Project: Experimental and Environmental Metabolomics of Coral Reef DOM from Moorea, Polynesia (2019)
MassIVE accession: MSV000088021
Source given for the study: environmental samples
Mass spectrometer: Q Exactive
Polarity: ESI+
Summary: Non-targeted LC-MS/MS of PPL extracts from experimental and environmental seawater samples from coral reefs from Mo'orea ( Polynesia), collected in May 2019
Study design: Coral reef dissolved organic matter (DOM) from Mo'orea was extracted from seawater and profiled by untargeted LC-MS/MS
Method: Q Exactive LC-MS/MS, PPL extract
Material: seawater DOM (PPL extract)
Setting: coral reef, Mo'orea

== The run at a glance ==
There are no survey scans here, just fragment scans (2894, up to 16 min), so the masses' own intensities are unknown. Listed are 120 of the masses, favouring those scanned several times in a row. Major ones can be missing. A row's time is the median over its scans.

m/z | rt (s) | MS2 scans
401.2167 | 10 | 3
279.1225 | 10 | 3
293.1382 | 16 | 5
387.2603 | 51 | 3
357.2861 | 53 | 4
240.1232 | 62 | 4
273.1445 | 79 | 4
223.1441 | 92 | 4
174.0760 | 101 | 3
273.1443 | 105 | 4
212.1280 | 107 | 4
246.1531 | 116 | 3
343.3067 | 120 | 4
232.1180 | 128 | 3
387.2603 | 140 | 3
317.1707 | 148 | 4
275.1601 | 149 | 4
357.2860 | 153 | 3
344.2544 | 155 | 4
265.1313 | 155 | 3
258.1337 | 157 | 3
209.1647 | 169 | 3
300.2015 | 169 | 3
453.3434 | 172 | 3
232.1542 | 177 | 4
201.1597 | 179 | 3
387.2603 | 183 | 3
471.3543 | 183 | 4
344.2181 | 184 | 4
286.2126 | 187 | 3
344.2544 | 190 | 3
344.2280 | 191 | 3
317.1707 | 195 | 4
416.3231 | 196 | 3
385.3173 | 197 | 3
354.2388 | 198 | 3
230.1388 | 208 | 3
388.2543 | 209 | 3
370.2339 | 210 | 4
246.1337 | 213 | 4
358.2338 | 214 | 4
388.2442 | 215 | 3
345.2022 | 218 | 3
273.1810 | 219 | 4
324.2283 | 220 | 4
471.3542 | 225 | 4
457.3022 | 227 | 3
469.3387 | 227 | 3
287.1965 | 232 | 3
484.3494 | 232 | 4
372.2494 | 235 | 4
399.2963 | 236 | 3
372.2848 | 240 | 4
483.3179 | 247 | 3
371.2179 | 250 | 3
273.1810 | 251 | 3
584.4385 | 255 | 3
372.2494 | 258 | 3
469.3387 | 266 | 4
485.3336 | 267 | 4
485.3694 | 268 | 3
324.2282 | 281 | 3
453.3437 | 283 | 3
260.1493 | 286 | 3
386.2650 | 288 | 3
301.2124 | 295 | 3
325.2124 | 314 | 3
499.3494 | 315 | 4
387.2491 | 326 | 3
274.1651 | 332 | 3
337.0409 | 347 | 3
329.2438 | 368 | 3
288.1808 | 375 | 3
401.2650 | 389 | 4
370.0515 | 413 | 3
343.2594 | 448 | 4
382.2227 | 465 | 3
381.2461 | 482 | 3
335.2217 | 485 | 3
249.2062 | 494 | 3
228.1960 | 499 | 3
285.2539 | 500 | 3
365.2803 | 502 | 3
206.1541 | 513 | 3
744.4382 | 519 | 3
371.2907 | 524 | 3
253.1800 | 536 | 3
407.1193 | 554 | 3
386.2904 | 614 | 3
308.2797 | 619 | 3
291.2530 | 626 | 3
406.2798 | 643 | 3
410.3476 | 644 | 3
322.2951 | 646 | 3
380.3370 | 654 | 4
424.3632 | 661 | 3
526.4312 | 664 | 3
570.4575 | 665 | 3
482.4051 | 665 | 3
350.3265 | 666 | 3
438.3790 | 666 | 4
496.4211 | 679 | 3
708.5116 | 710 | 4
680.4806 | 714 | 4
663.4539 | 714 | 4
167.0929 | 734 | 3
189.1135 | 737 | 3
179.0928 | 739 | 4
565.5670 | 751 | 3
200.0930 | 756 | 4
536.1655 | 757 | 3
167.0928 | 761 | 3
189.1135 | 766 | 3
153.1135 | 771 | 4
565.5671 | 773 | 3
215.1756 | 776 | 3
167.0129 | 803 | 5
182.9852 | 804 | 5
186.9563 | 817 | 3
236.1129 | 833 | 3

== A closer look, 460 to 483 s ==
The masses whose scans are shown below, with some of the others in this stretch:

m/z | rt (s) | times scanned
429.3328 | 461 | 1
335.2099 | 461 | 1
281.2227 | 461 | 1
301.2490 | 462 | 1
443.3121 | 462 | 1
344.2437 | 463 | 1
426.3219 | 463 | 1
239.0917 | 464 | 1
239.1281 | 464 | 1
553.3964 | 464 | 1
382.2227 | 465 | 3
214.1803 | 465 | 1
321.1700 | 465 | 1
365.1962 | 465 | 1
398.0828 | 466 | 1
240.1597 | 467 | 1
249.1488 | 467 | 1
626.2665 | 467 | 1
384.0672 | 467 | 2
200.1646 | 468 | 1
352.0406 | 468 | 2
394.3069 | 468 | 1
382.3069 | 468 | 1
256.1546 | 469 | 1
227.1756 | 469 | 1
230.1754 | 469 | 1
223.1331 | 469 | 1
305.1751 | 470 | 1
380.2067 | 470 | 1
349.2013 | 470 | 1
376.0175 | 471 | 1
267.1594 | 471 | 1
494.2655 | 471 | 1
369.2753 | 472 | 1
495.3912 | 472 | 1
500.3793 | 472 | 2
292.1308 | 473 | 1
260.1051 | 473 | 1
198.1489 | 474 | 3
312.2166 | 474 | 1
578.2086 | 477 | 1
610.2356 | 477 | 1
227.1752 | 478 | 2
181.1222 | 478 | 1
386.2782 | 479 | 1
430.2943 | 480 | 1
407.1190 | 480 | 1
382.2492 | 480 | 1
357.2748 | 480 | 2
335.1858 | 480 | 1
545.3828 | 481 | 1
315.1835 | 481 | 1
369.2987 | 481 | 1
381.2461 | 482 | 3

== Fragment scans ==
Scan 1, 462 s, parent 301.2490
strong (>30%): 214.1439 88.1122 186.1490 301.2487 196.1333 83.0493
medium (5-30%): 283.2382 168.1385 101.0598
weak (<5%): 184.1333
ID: C16H33N2O3+; most likely C16H32N2O3 as [M+H]+. No structure assigned.
Fragment ions:
- m/z 301.2487 precursor
- m/z 283.2382 C16H31N2O2+
- m/z 214.1439 C11H20NO3+
- m/z 186.1490 C10H20NO2+
- m/z 184.1333 C10H18NO2+
- m/z 168.1385 C10H18NO+
- m/z 101.0598 C5H9O2+
- m/z 88.1122 C5H14N+
- m/z 83.0493 C5H7O+

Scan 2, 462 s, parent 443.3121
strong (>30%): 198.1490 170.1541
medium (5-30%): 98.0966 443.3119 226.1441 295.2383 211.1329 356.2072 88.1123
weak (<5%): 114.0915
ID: Best ion formula, uncertain: C23H43N2O6+.
Fragment ions:
- m/z 443.3119 precursor
- m/z 356.2072 C18H30NO6+
- m/z 295.2383 C17H31N2O2+
- m/z 226.1441 C12H20NO3+
- m/z 211.1329 C12H19O3+
- m/z 198.1490 C11H20NO2+
- m/z 170.1541 C10H20NO+
- m/z 114.0915 C6H12NO+
- m/z 98.0966 C6H12N+
- m/z 88.1123 C5H14N+

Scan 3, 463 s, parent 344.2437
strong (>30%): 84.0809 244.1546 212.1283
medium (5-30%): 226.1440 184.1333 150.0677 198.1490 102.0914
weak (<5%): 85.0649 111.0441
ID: Best ion formula, uncertain: C18H34NO5+. A better scan would help confirm this.
Fragment ions:
- m/z 244.1546 C12H22NO4+
- m/z 226.1440 C12H20NO3+
- m/z 212.1283 C11H18NO3+
- m/z 198.1490 C11H20NO2+
- m/z 184.1333 C10H18NO2+
- m/z 111.0441 C6H7O2+
- m/z 85.0649 C5H9O+

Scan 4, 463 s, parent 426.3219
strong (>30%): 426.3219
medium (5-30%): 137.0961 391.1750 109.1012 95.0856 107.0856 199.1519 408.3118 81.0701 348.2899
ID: Best ion formula, uncertain: C24H44NO5+.
Fragment ions:
- m/z 426.3219 precursor
- m/z 408.3118 C24H42NO4+
- m/z 348.2899 C22H38NO2+
- m/z 137.0961 C9H13O+
- m/z 109.1012 C8H13+
- m/z 107.0856 C8H11+
- m/z 95.0856 C7H11+
- m/z 81.0701 C6H9+

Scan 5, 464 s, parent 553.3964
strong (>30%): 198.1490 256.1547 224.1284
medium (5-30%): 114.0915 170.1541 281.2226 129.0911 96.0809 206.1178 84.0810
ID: Tentative formulas, best first: C29H53N4O6+ 0.43. Small ions: 170.1541 C10H20NO+, 129.0911 C7H13O2+, 114.0915 C6H12NO+, 96.0809 C6H10N+, 84.0810 C5H10N+.

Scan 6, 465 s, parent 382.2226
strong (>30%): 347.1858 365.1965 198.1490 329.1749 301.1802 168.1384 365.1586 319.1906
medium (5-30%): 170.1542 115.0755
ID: The ion is C20H32NO6+.
Fragment ions:
- m/z 365.1965 C20H29O6+
- m/z 347.1858 C20H27O5+
- m/z 329.1749 C20H25O4+
- m/z 319.1906 C19H27O4+
- m/z 301.1802 C19H25O3+
- m/z 198.1490 C11H20NO2+
- m/z 170.1542 C10H20NO+
- m/z 168.1384 C10H18NO+
- m/z 115.0755 C6H11O2+

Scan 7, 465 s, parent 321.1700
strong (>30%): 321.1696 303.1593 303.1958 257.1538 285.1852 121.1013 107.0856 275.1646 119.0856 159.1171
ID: C18H25O5+; most likely C18H24O5 as [M+H]+. No structure assigned.
Fragment ions:
- m/z 321.1696 precursor
- m/z 303.1593 C18H23O4+
- m/z 275.1646 C17H23O3+
- m/z 257.1538 C17H21O2+
- m/z 159.1171 C12H15+
- m/z 121.1013 C9H13+
- m/z 119.0856 C9H11+
- m/z 107.0856 C8H11+

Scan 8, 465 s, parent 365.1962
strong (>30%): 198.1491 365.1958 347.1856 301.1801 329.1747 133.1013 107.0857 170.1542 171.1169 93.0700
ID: C20H29O6+; most likely C20H28O6 as [M+H]+. No structure assigned.
Fragment ions:
- m/z 365.1958 precursor
- m/z 347.1856 C20H27O5+
- m/z 329.1747 C20H25O4+
- m/z 301.1801 C19H25O3+
- m/z 171.1169 C13H15+
- m/z 133.1013 C10H13+
- m/z 107.0857 C8H11+
- m/z 93.0700 C7H9+

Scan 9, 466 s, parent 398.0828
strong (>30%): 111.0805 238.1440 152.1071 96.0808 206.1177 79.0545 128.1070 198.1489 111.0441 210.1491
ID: Tentative formulas, best first: C17H21NO6PS+ 0.10; C18H21ClNO5S+ 0.09. Small ions: 152.1071 C9H14NO+, 128.1070 C7H14NO+, 111.0805 C7H11O+, 111.0441 C6H7O2+, 96.0808 C6H10N+, 79.0545 C6H7+.

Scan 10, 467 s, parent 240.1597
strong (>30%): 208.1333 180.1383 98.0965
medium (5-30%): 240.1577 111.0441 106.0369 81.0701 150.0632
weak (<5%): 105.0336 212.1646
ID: The ion is C13H22NO3+.
Fragment ions:
- m/z 240.1577 precursor
- m/z 212.1646 C12H22NO2+
- m/z 208.1333 C12H18NO2+
- m/z 180.1383 C11H18NO+
- m/z 111.0441 C6H7O2+
- m/z 105.0336 C7H5O+
- m/z 98.0965 C6H12N+
- m/z 81.0701 C6H9+

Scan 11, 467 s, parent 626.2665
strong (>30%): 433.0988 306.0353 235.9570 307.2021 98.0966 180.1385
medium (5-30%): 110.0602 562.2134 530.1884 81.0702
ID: Small ions: 110.0602 C6H8NO+, 98.0966 C6H12N+, 81.0702 C6H9+.

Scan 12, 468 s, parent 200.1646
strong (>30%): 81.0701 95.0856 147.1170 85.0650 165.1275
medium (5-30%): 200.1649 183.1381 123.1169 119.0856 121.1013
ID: The ion is C11H22NO2+.
Fragment ions:
- m/z 200.1649 precursor
- m/z 183.1381 C11H19O2+
- m/z 165.1275 C11H17O+
- m/z 147.1170 C11H15+
- m/z 123.1169 C9H15+
- m/z 121.1013 C9H13+
- m/z 119.0856 C9H11+
- m/z 95.0856 C7H11+
- m/z 85.0650 C5H9O+
- m/z 81.0701 C6H9+

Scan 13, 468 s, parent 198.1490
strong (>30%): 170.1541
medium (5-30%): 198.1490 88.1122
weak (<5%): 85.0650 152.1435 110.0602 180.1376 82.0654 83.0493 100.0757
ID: The ion is C11H20NO2+. May be an in-source fragment.
Fragment ions:
- m/z 198.1490 precursor
- m/z 170.1541 C10H20NO+
- m/z 152.1435 C10H18N+
- m/z 88.1122 C5H14N+
- m/z 85.0650 C5H9O+

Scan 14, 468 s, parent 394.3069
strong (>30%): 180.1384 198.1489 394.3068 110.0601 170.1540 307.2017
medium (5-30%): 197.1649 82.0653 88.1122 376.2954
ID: The ion is C22H40N3O3+.
Fragment ions:
- m/z 394.3068 precursor
- m/z 376.2954 C22H38N3O2+
- m/z 307.2017 C17H27N2O3+
- m/z 198.1489 C11H20NO2+
- m/z 197.1649 C11H21N2O+
- m/z 180.1384 C11H18NO+
- m/z 170.1540 C10H20NO+
- m/z 110.0601 C6H8NO+
- m/z 88.1122 C5H14N+
- m/z 82.0653 C5H8N+

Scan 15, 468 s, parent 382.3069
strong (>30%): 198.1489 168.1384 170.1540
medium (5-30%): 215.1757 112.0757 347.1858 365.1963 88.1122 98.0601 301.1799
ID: Best ion formula, uncertain: C21H40N3O3+.
Fragment ions:
- m/z 215.1757 C11H23N2O2+
- m/z 198.1489 C11H20NO2+
- m/z 170.1540 C10H20NO+
- m/z 168.1384 C10H18NO+
- m/z 112.0757 C6H10NO+
- m/z 98.0601 C5H8NO+
- m/z 88.1122 C5H14N+
Chance of each structure for C21H39N3O3 [M+H]+:
- C=CC(NC(=O)C(CC)C(C)C)C(O)NC(C=CC(=O)NCCC)C(C)C: 0.18
- none of these: 0.82

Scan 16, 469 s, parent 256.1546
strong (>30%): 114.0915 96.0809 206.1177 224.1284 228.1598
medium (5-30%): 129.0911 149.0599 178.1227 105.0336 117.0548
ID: The ion is C13H22NO4+.
Fragment ions:
- m/z 228.1598 C12H22NO3+
- m/z 224.1284 C12H18NO3+
- m/z 206.1177 C12H16NO2+
- m/z 178.1227 C11H16NO+
- m/z 129.0911 C7H13O2+
- m/z 117.0548 C5H9O3+
- m/z 114.0915 C6H12NO+
- m/z 105.0336 C7H5O+
- m/z 96.0809 C6H10N+

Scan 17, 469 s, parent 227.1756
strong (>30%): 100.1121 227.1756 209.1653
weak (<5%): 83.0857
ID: The ion is C12H23N2O2+.
Fragment ions:
- m/z 227.1756 precursor
- m/z 209.1653 C12H21N2O+
- m/z 100.1121 C6H14N+
- m/z 83.0857 C6H11+

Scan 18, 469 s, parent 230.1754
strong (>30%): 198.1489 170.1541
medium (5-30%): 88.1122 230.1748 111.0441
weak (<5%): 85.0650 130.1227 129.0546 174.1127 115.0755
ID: C12H24NO3+; most likely C12H23NO3 as [M+H]+. No structure assigned. Class: Fatty Acyls.
Fragment ions:
- m/z 230.1748 precursor
- m/z 198.1489 C11H20NO2+
- m/z 170.1541 C10H20NO+
- m/z 111.0441 C6H7O2+
- m/z 88.1122 C5H14N+
- m/z 85.0650 C5H9O+

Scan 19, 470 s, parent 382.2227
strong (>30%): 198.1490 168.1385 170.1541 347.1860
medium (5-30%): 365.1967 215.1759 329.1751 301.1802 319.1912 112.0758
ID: Elutes with scan 8, and together they fit one molecule, C20H28O6, as [M+H]+ there and [M+NH4]+ here. So this ion is probably C20H32NO6+.
Fragment ions:
- m/z 365.1967 C20H29O6+
- m/z 347.1860 C20H27O5+
- m/z 329.1751 C20H25O4+
- m/z 319.1912 C19H27O4+
- m/z 301.1802 C19H25O3+
- m/z 198.1490 C11H20NO2+
- m/z 170.1541 C10H20NO+
- m/z 168.1385 C10H18NO+

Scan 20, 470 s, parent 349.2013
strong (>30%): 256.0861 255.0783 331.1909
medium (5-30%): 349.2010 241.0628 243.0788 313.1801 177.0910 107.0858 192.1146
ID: The ion is C20H29O5+. Much of the strong signal is not assigned to this ion.

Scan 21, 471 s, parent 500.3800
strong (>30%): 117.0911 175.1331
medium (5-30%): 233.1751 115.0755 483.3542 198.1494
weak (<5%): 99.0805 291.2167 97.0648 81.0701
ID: [M+NH4]+ of C24H50O9, probably PPG (8), CC(O)COC(C)COC(C)COC(C)COC(C)COC(C)COC(C)COC(C)CO. Class: Organooxygen compounds.
Fragment ions:
- m/z 483.3542 C24H51O9+
- m/z 233.1751 C12H25O4+
- m/z 198.1494 C11H20NO2+
- m/z 175.1331 C9H19O3+
- m/z 117.0911 C6H13O2+
- m/z 115.0755 C6H11O2+
- m/z 99.0805 C6H11O+
Chance of each structure for C24H50O9 [M+NH4]+:
- PPG (8), CC(O)COC(C)COC(C)COC(C)COC(C)COC(C)COC(C)COC(C)CO: 0.74
- OCCCOCCCOCCCOCCCOCCCOCCCOCCCOCCCO: 0.05
- CC(O)COC(C)COC(C)COC(C)COCC(C)OCC(C)OCC(C)OCC(C)O: 0.04
- none of these: 0.17

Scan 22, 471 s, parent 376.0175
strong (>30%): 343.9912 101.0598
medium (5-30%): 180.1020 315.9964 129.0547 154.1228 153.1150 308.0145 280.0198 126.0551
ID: Neutral losses: CH4O to 343.9912, C2H4O2 to 315.9964. Small ions: 154.1228 C9H16NO+, 129.0547 C6H9O3+, 126.0551 C6H8NO2+, 101.0598 C5H9O2+.

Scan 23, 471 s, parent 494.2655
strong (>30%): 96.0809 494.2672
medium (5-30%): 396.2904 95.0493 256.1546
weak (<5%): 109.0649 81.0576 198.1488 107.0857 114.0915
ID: Tentative formulas, best first: C28H36N3O5+ 0.76. If right, neutral C28H35N3O5, [M+H]+. Assuming C28H36N3O5+: fragment formulas: 256.1546 C13H22NO4+, 198.1488 C11H20NO2+, 114.0915 C6H12NO+, 109.0649 C7H9O+, 107.0857 C8H11+, 96.0809 C6H10N+, 95.0493 C6H7O+.

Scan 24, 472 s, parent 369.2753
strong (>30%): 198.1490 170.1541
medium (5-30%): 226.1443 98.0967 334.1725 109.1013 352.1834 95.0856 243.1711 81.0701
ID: Best ion formula, uncertain: C20H37N2O4+.
Fragment ions:
- m/z 243.1711 C12H23N2O3+
- m/z 226.1443 C12H20NO3+
- m/z 198.1490 C11H20NO2+
- m/z 170.1541 C10H20NO+
- m/z 109.1013 C8H13+
- m/z 98.0967 C6H12N+
- m/z 95.0856 C7H11+
- m/z 81.0701 C6H9+

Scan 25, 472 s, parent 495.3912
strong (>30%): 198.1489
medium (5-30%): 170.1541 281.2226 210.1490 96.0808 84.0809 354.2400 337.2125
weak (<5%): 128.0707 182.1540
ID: Tentative formulas, best first: C27H51N4O4+ 0.34. Small ions: 170.1541 C10H20NO+, 96.0808 C6H10N+, 84.0809 C5H10N+.

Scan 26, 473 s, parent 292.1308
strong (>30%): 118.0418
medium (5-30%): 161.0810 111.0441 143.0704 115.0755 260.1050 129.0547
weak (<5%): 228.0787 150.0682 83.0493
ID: Best ion formula, uncertain: C14H18N3O4+.
Fragment ions:
- m/z 161.0810 C7H13O4+
- m/z 143.0704 C7H11O3+
- m/z 129.0547 C6H9O3+
- m/z 118.0418 C8H6O+•
- m/z 115.0755 C6H11O2+
- m/z 111.0441 C6H7O2+

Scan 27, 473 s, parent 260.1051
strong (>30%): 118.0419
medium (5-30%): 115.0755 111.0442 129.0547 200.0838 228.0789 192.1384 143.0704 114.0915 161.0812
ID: Tentative formulas, best first: C11H19NO4P+ 0.26. Small ions: 143.0704 C7H11O3+, 129.0547 C6H9O3+, 115.0755 C6H11O2+, 114.0915 C6H12NO+, 111.0442 C6H7O2+.

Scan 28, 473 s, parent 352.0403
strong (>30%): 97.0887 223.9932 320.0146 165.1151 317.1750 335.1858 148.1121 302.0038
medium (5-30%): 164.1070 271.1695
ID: Tentative formulas, best first: C16H15ClNO4S+ 0.12. Neutral losses: CH4O to 320.0146. Small ions: 148.1121 C10H14N+.

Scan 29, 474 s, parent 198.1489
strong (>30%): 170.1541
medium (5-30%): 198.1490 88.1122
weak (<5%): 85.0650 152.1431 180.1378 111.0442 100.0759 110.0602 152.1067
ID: The ion is C11H20NO2+.
Fragment ions:
- m/z 198.1490 precursor
- m/z 170.1541 C10H20NO+
- m/z 152.1431 C10H18N+
- m/z 88.1122 C5H14N+
- m/z 85.0650 C5H9O+

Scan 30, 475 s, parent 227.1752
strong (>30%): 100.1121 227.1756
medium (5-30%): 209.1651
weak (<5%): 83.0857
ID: The ion is C12H23N2O2+.
Fragment ions:
- m/z 227.1756 precursor
- m/z 209.1651 C12H21N2O+
- m/z 100.1121 C6H14N+

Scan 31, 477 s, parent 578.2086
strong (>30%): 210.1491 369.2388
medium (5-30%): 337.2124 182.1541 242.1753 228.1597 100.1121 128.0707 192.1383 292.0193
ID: Small ions: 100.1121 C6H14N+.

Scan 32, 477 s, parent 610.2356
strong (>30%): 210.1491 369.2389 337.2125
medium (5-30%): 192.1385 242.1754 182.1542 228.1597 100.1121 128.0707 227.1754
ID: Small ions: 100.1121 C6H14N+.

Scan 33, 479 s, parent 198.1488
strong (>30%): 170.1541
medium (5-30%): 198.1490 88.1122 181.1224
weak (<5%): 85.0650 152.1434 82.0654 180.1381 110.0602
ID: The ion is C11H20NO2+.
Fragment ions:
- m/z 198.1490 precursor
- m/z 181.1224 C11H17O2+
- m/z 170.1541 C10H20NO+
- m/z 152.1434 C10H18N+
- m/z 88.1122 C5H14N+
- m/z 85.0650 C5H9O+

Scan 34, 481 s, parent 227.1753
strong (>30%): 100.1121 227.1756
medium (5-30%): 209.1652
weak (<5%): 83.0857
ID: The ion is C12H23N2O2+.
Fragment ions:
- m/z 227.1756 precursor
- m/z 209.1652 C12H21N2O+
- m/z 100.1121 C6H14N+
- m/z 83.0857 C6H11+

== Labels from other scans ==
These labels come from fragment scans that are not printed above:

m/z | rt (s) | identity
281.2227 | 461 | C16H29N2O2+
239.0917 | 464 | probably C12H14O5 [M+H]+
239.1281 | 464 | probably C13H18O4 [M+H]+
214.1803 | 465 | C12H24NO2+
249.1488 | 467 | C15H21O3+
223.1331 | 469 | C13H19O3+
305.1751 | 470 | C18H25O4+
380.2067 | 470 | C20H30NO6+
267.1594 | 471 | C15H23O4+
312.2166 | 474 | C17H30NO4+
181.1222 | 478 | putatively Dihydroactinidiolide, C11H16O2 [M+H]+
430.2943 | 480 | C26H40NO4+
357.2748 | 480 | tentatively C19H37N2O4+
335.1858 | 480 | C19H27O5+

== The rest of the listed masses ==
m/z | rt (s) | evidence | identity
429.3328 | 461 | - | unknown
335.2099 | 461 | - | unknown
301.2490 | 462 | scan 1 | probably C16H32N2O3 [M+H]+
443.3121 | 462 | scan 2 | tentatively C23H43N2O6+
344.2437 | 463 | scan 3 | tentatively C18H34NO5+
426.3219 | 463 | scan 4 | tentatively C24H44NO5+
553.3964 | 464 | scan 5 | unknown
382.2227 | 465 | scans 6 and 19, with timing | probably [M+NH4]+ of the molecule that gives 365.1962 (C20H28O6)
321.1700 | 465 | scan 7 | probably C18H24O5 [M+H]+
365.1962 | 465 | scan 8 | probably C20H28O6 [M+H]+
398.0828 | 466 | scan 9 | unknown
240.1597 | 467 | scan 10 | C13H22NO3+
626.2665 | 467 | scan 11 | unknown
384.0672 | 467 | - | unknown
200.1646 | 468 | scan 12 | C11H22NO2+
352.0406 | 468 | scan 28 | unknown
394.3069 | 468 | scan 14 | C22H40N3O3+
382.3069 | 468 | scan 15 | tentatively C21H40N3O3+
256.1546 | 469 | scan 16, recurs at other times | C13H22NO4+ (perhaps background, or a peak's tail)
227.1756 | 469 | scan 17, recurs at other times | C12H23N2O2+ (perhaps background, or a peak's tail)
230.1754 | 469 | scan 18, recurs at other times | probably C12H23NO3 [M+H]+ (perhaps background, or a peak's tail)
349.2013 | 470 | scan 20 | probably C20H29O5+ (the spectrum may be mixed)
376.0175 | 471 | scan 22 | unknown
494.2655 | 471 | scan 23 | unknown
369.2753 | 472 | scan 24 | tentatively C20H37N2O4+
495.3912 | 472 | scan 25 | unknown
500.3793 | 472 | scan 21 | likely PPG (8), C24H50O9 [M+NH4]+, usually a lab contaminant
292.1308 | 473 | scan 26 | tentatively C14H18N3O4+
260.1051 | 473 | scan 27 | unknown
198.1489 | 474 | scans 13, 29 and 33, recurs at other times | C11H20NO2+ (perhaps background, or a peak's tail)
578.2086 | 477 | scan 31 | unknown
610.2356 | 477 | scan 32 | unknown
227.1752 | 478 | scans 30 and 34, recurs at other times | C12H23N2O2+ (perhaps background, or a peak's tail)
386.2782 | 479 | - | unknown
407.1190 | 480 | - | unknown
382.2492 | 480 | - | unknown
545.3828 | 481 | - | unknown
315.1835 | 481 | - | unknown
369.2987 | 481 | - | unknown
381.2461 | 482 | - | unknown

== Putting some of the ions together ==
- At 465 s, 2 masses probably come from one molecule, C20H28O6: 365.1962 [M+H]+ and 382.2227 [M+NH4]+.